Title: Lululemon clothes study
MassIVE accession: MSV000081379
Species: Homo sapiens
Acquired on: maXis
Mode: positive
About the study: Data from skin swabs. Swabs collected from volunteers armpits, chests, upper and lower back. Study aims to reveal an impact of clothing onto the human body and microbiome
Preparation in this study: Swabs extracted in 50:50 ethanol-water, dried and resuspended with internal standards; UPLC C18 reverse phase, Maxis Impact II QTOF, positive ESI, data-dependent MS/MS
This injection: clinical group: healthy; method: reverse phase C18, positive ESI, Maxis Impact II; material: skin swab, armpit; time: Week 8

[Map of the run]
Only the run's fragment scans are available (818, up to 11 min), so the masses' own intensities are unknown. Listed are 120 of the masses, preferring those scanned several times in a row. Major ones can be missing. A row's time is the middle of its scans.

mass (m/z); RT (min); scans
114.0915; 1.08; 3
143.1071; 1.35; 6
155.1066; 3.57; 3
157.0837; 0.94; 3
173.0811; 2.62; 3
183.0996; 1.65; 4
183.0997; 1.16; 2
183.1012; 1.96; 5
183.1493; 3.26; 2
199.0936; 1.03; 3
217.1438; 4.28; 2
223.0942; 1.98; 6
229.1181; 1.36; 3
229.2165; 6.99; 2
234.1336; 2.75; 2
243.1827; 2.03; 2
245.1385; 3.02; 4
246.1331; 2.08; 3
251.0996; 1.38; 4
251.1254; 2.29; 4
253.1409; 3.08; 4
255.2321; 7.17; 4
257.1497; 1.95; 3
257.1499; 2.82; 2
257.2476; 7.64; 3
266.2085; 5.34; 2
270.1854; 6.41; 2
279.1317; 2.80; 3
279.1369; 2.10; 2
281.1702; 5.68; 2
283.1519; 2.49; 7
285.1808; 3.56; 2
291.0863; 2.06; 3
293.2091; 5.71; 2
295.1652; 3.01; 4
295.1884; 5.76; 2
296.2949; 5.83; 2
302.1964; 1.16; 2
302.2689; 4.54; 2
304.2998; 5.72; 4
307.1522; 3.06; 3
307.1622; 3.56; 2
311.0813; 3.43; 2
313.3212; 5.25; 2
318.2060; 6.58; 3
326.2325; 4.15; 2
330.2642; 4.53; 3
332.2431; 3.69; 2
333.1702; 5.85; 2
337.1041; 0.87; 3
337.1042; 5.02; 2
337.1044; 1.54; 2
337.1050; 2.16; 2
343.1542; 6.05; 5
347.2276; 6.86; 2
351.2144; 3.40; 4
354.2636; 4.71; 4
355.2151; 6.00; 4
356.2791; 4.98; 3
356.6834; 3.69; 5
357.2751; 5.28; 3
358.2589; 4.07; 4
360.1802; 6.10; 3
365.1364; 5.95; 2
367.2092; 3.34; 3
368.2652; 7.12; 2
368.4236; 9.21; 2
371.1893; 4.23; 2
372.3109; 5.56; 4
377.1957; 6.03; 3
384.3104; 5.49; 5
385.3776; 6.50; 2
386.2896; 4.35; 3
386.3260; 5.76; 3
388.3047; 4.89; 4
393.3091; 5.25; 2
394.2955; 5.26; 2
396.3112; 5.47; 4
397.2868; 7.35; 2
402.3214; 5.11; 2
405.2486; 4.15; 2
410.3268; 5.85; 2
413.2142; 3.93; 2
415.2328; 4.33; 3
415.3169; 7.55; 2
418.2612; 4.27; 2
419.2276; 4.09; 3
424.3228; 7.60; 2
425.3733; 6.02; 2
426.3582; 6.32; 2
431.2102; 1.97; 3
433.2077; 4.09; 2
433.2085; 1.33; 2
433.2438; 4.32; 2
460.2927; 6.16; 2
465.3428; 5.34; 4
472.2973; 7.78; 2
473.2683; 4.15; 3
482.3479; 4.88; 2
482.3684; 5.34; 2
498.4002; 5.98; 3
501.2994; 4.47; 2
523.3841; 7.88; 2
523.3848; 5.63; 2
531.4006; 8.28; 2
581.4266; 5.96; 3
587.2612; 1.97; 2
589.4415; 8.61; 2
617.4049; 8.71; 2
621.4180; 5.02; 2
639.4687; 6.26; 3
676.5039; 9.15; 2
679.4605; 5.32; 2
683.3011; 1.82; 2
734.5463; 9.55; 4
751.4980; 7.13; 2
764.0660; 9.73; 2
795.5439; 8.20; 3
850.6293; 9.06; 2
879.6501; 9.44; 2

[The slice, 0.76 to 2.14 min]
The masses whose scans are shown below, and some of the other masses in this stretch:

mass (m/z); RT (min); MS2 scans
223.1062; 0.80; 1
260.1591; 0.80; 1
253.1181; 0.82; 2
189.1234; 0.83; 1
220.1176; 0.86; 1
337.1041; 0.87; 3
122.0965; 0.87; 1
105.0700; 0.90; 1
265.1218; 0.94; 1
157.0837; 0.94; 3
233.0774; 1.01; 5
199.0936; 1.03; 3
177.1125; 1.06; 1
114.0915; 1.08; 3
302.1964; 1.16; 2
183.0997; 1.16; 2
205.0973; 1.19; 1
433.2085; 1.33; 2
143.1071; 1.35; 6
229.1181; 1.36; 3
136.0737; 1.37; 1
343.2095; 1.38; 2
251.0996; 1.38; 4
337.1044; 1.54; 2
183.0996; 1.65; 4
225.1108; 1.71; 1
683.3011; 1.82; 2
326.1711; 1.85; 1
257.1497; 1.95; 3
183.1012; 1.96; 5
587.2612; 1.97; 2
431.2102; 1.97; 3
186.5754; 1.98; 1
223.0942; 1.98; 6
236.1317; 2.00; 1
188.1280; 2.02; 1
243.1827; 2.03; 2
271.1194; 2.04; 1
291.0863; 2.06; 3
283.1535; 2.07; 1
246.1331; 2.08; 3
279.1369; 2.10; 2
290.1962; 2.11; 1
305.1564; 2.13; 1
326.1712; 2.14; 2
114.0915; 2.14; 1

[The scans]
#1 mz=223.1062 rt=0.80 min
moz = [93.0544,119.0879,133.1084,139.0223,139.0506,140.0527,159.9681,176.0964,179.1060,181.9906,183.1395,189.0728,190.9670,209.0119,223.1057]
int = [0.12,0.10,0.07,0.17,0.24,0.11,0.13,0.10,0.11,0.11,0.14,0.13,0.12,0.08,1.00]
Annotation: Ion formula probably C11H15N2O3+. A better scan would help confirm this.

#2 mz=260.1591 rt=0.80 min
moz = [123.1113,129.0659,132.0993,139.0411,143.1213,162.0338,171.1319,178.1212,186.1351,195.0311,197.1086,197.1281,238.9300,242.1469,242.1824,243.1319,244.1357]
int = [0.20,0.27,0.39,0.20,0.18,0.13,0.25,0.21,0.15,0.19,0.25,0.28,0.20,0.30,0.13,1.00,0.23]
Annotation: Neutral losses: NH3 to 243.1319, H2O to 242.1469.

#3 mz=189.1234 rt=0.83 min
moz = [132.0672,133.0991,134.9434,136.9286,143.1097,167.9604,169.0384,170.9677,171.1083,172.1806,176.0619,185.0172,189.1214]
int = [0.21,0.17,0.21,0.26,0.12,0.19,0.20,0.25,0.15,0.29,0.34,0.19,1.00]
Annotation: Ion formula probably C8H17N2O3+. A better scan would help confirm this. Much of the strong signal is not assigned to this ion.

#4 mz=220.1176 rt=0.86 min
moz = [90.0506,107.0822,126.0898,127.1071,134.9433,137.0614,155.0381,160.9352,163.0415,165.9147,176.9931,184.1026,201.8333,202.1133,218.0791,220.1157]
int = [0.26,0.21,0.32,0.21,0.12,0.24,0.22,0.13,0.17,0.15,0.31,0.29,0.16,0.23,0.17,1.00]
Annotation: The ion is C9H18NO5+. A better scan would help confirm this. Much of the strong signal is not assigned to this ion.

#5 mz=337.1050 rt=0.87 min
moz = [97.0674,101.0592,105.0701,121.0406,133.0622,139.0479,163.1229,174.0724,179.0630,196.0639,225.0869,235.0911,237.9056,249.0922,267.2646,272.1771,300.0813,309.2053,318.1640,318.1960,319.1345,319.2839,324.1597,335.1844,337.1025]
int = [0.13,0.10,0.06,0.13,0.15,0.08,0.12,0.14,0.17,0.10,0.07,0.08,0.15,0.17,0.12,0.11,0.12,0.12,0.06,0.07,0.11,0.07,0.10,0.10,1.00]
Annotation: The ion is C18H18NaO5+. Another ion of the same compound would help confirm this.

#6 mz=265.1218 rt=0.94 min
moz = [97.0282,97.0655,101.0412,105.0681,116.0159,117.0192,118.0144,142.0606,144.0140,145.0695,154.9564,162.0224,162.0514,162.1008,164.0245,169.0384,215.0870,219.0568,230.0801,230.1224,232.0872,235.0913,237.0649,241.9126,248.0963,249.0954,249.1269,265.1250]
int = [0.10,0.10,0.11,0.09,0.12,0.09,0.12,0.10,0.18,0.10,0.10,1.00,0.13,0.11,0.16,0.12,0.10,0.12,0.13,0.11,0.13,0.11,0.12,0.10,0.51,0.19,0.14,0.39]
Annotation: Neutral losses: NH3 to 248.0963. Ion formula probably C10H21N2O4S+. A better scan would help confirm this.

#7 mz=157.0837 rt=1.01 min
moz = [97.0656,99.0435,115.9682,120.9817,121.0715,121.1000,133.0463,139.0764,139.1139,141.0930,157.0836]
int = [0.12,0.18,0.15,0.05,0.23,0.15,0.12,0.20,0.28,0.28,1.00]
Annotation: Ion formula probably C6H14NaO3+. A better scan would help confirm this.

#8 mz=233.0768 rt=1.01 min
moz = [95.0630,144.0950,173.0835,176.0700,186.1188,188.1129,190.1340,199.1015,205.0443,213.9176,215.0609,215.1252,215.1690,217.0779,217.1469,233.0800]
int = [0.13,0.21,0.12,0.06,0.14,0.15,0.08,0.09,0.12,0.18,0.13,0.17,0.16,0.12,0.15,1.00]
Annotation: Neutral losses: C2H4 to 205.0443. Ion formula probably C11H14NaO4+. Another ion of the same compound would help confirm this.

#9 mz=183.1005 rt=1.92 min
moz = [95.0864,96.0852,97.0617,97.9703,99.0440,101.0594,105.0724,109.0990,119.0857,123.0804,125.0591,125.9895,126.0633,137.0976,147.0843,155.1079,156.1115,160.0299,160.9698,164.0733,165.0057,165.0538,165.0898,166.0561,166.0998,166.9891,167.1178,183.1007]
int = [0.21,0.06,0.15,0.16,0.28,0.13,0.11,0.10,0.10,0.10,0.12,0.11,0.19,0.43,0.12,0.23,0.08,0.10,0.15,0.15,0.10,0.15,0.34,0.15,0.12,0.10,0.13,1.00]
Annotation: Neutral losses: H2O to 165.0898, C2H4O2 to 123.0804, CH2O2 + H2O to 119.0857, C2H2O3 to 109.0990. Fragments: 165.0898 C10H13O2+, 155.1079 C9H15O2+, 137.0976 C9H13O+, 99.0440 C5H7O2+. Ion formula probably C10H15O3+.

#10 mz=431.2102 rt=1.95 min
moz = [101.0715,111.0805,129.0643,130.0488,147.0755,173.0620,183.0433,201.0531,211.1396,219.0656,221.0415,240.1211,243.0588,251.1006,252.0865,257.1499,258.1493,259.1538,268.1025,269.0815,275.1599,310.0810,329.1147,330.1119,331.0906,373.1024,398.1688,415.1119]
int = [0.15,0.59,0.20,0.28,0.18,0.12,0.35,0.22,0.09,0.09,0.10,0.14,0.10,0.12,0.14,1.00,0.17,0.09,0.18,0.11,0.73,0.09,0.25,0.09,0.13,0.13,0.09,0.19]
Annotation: Small ions: 101.0715 C4H9N2O+.

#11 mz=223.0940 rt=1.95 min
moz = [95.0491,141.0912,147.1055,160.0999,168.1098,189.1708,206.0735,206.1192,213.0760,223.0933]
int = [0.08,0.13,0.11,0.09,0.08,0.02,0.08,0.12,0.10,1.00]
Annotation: The ion is C10H16NaO4+. A better scan would help confirm this.

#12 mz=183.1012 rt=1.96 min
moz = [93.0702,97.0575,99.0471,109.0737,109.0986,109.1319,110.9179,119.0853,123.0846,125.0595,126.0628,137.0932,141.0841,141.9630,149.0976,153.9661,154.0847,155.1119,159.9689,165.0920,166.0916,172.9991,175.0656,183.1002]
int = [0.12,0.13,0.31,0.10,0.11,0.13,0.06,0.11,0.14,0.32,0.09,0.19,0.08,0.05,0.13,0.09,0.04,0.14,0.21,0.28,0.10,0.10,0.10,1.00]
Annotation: Neutral losses: H2O to 165.0920, CH2O2 + H2O to 119.0853. Assigned ions: 165.0920 C10H13O2+, 125.0595 C7H9O2+, 119.0853 C9H11+, 93.0702 C7H9+. Likely formula C10H14O3 ([M+H]+, ion C10H15O3+).

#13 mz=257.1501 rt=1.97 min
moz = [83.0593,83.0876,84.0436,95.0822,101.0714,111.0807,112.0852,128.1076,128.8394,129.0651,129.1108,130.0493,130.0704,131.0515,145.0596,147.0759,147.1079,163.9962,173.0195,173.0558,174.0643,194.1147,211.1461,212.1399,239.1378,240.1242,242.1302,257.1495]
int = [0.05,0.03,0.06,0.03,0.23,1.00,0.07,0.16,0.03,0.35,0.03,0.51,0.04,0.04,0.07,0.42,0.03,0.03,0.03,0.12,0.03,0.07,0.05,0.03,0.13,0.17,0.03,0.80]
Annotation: Neutral losses: NH3 to 240.1242, H2O to 239.1378, C5H7NO3 to 128.1076. Assigned ions: 147.0759 C5H11N2O3+, 130.0493 C5H8NO3+, 111.0807 C7H11O+. Likely formula C12H20N2O4 ([M+H]+, ion C12H21N2O4+).
Structure candidates for C12H20N2O4 [M+H]+, most likely first: N(2)-[(2E)-3-methylhex-2-enoyl]-glutamine, CCCC(C)=CC(=O)NC(CCC(N)=O)C(=O)O 17% | 5-amino-2-(hept-2-enoylamino)-5-oxopentanoic acid, CCCCC=CC(=O)NC(CCC(N)=O)C(=O)O (in silico) 6% | something else 77%

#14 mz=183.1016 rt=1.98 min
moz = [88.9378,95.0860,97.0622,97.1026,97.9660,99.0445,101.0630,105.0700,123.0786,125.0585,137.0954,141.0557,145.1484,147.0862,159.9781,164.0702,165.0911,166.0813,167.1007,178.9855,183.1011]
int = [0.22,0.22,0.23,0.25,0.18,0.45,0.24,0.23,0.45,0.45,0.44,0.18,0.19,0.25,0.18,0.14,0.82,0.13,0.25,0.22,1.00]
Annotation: Neutral losses: H2O to 165.0911, C3H6 to 141.0557, CH2O2 to 137.0954, C3H2O3 to 97.1026. Fragments: 165.0911 C10H13O2+, 125.0585 C7H9O2+, 123.0786 C8H11O+, 99.0445 C5H7O2+. Likely formula C10H14O3 ([M+H]+, ion C10H15O3+).
Structure candidates for C10H14O3 [M+H]+, most likely first: Salinilactone A, CCCCC(=O)C12CC1COC2=O 7% | 5-(2-oxopropyl)-5-propan-2-ylfuran-2-one, CC(=O)CC1(C(C)C)C=CC(=O)O1 5% | UNII-14V1A0283O, CC(=O)CCC1=CC(=O)OC1(C)C 4% | something else 84%

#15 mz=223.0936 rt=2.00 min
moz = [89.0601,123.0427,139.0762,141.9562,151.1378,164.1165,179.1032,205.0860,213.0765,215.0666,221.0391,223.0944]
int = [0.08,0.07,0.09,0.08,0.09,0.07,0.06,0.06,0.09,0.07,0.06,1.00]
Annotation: Neutral losses: CO2 to 179.1032. Ion formula probably C10H16NaO4+. A better scan would help confirm this.

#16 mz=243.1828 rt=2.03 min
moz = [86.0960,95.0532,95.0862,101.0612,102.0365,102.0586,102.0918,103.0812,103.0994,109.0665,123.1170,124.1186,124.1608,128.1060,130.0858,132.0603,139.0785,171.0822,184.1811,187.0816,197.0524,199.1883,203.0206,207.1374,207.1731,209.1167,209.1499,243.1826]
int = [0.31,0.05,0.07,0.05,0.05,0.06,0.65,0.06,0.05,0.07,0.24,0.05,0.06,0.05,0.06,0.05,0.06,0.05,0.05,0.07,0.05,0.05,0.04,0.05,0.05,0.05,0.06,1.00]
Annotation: Small ions: 103.0994 C3H11N4+, 95.0862 C7H11+, 86.0960 C5H12N+. Possible markers: 86.0960 (leucine or isoleucine immonium).

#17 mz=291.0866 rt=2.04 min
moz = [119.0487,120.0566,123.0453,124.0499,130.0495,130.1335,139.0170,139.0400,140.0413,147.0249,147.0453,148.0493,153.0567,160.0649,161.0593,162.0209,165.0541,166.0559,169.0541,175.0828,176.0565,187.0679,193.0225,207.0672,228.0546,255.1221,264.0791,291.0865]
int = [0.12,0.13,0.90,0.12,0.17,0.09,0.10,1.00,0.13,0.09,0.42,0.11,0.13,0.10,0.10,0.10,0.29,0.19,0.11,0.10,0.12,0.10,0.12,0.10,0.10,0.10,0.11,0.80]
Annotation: Fragments: 147.0453 C9H7O2+, 139.0400 C7H7O3+, 123.0453 C7H7O2+. Tentatively epicatechin, Oc1cc(O)c2c(c1)OC(c1ccc(O)c(O)c1)C(O)C2 (C15H14O6, [M+H]+).
Structure candidates for C15H14O6 [M+H]+, most likely first: epicatechin, Oc1cc(O)c2c(c1)OC(c1ccc(O)c(O)c1)C(O)C2 58% | 2-(2,3-dihydroxyphenyl)-3,4-dihydro-2H-chromene-3,5,7-triol, Oc1cc(O)c2c(c1)OC(c1cccc(O)c1O)C(O)C2 4% | something else 38%

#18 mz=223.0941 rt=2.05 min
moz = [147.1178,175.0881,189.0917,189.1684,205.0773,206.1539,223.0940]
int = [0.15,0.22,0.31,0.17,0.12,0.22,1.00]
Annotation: Ion formula probably C10H16NaO4+. A better scan would help confirm this. Much of the strong signal is not assigned to this ion.

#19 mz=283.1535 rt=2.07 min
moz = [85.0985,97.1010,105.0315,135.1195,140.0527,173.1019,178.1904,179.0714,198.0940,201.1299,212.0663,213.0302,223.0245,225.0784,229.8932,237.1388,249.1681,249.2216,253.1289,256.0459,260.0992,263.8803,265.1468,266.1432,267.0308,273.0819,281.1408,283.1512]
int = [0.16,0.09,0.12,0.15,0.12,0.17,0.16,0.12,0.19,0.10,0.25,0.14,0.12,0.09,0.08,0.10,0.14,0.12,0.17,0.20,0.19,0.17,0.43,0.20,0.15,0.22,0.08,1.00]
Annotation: Ion formula probably C15H23O5+. A better scan would help confirm this. Much of the strong signal is not assigned to this ion.

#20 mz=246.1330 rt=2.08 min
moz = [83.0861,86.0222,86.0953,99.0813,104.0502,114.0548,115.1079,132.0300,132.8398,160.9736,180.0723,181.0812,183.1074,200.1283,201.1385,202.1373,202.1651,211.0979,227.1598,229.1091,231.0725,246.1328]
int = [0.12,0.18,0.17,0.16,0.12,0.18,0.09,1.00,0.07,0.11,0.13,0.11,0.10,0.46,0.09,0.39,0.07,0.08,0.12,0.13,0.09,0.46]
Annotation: Neutral losses: CH2O2 to 200.1283. Assigned ions: 200.1283 C10H18NO3+, 132.0300 C4H6NO4+, 114.0548 C5H8NO2+, 99.0813 C6H11O+, 86.0953 C5H12N+, 86.0222 C3H4NO2+. Ion formula probably C11H20NO5+.

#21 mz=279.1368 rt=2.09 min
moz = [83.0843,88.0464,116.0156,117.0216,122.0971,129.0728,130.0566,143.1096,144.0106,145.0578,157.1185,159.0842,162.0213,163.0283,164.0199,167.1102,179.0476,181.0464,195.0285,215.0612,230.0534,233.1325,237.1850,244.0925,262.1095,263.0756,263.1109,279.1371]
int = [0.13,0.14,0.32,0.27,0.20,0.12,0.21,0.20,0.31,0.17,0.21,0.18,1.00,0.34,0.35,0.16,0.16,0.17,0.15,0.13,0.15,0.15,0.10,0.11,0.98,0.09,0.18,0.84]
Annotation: Neutral losses: NH3 to 262.1095, CH2O2 to 233.1325. Fragment formulas: 262.1095 C11H20NO4S+, 162.0213 C5H8NO3S+, 116.0156 C4H6NOS+. Ion formula probably C11H23N2O4S+.
Structure candidates for C11H22N2O4S [M+H]+, most likely first: CC(C)C(CCO)SCC(N)C(=O)NCC(=O)O (in silico) 8% | CCCC(CCO)SCC(N)C(=O)NCC(=O)O (in silico) 5% | CCC(C)(CCO)SCC(N)C(=O)NCC(=O)O 4% | something else 83%

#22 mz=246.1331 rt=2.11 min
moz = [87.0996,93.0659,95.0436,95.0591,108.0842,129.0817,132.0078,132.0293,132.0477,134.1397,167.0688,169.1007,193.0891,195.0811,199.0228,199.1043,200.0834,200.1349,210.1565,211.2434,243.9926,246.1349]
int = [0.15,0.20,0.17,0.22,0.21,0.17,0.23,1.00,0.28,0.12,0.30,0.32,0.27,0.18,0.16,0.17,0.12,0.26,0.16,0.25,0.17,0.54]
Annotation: Ion formula probably C11H20NO5+. A better scan would help confirm this. Much of the strong signal is not assigned to this ion.

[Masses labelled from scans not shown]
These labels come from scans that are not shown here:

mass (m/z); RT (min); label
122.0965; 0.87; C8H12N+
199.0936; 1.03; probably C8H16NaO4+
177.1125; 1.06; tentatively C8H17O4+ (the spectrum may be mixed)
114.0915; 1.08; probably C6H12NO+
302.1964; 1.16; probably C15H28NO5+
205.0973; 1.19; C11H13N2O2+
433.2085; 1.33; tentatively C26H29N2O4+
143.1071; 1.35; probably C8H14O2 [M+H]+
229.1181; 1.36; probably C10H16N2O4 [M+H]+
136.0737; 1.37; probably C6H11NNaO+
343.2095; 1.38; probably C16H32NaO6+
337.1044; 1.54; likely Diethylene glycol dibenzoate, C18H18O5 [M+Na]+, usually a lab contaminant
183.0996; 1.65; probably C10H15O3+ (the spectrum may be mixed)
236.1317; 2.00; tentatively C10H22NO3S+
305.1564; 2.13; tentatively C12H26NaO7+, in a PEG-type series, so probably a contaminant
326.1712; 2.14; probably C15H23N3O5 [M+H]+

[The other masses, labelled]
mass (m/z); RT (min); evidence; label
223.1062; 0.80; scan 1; tentatively C11H15N2O3+
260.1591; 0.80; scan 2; unknown
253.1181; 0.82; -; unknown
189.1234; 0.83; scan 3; tentatively C8H17N2O3+ (the spectrum may be mixed)
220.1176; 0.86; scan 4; probably C9H18NO5+ (the spectrum may be mixed)
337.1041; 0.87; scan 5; probably C18H18NaO5+
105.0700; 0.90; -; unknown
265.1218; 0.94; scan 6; tentatively C10H21N2O4S+
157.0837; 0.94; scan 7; tentatively C6H14NaO3+
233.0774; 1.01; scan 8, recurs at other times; tentatively C11H14NaO4+ (perhaps background, or a peak's tail)
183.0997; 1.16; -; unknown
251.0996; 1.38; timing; probably [M+Na]+ of the molecule that gives 229.1181 (C10H16N2O4)
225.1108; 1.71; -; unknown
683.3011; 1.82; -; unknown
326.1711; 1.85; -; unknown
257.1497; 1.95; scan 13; probably C12H20N2O4 [M+H]+
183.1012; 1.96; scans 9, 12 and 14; probably C10H14O3 [M+H]+
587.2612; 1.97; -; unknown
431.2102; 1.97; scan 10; unknown
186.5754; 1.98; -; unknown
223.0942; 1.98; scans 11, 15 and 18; probably C10H16NaO4+
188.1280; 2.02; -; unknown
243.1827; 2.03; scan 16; unknown
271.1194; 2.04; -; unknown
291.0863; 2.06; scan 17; tentatively epicatechin, C15H14O6 [M+H]+
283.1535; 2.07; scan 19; tentatively C15H23O5+ (the spectrum may be mixed)
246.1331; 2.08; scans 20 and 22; tentatively C11H20NO5+
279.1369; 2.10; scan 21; tentatively C11H23N2O4S+
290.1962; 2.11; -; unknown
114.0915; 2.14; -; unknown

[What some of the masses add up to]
- At 1.36 min, 2 masses probably come from one molecule, C10H16N2O4: 229.1181 [M+H]+ and 251.0996 [M+Na]+.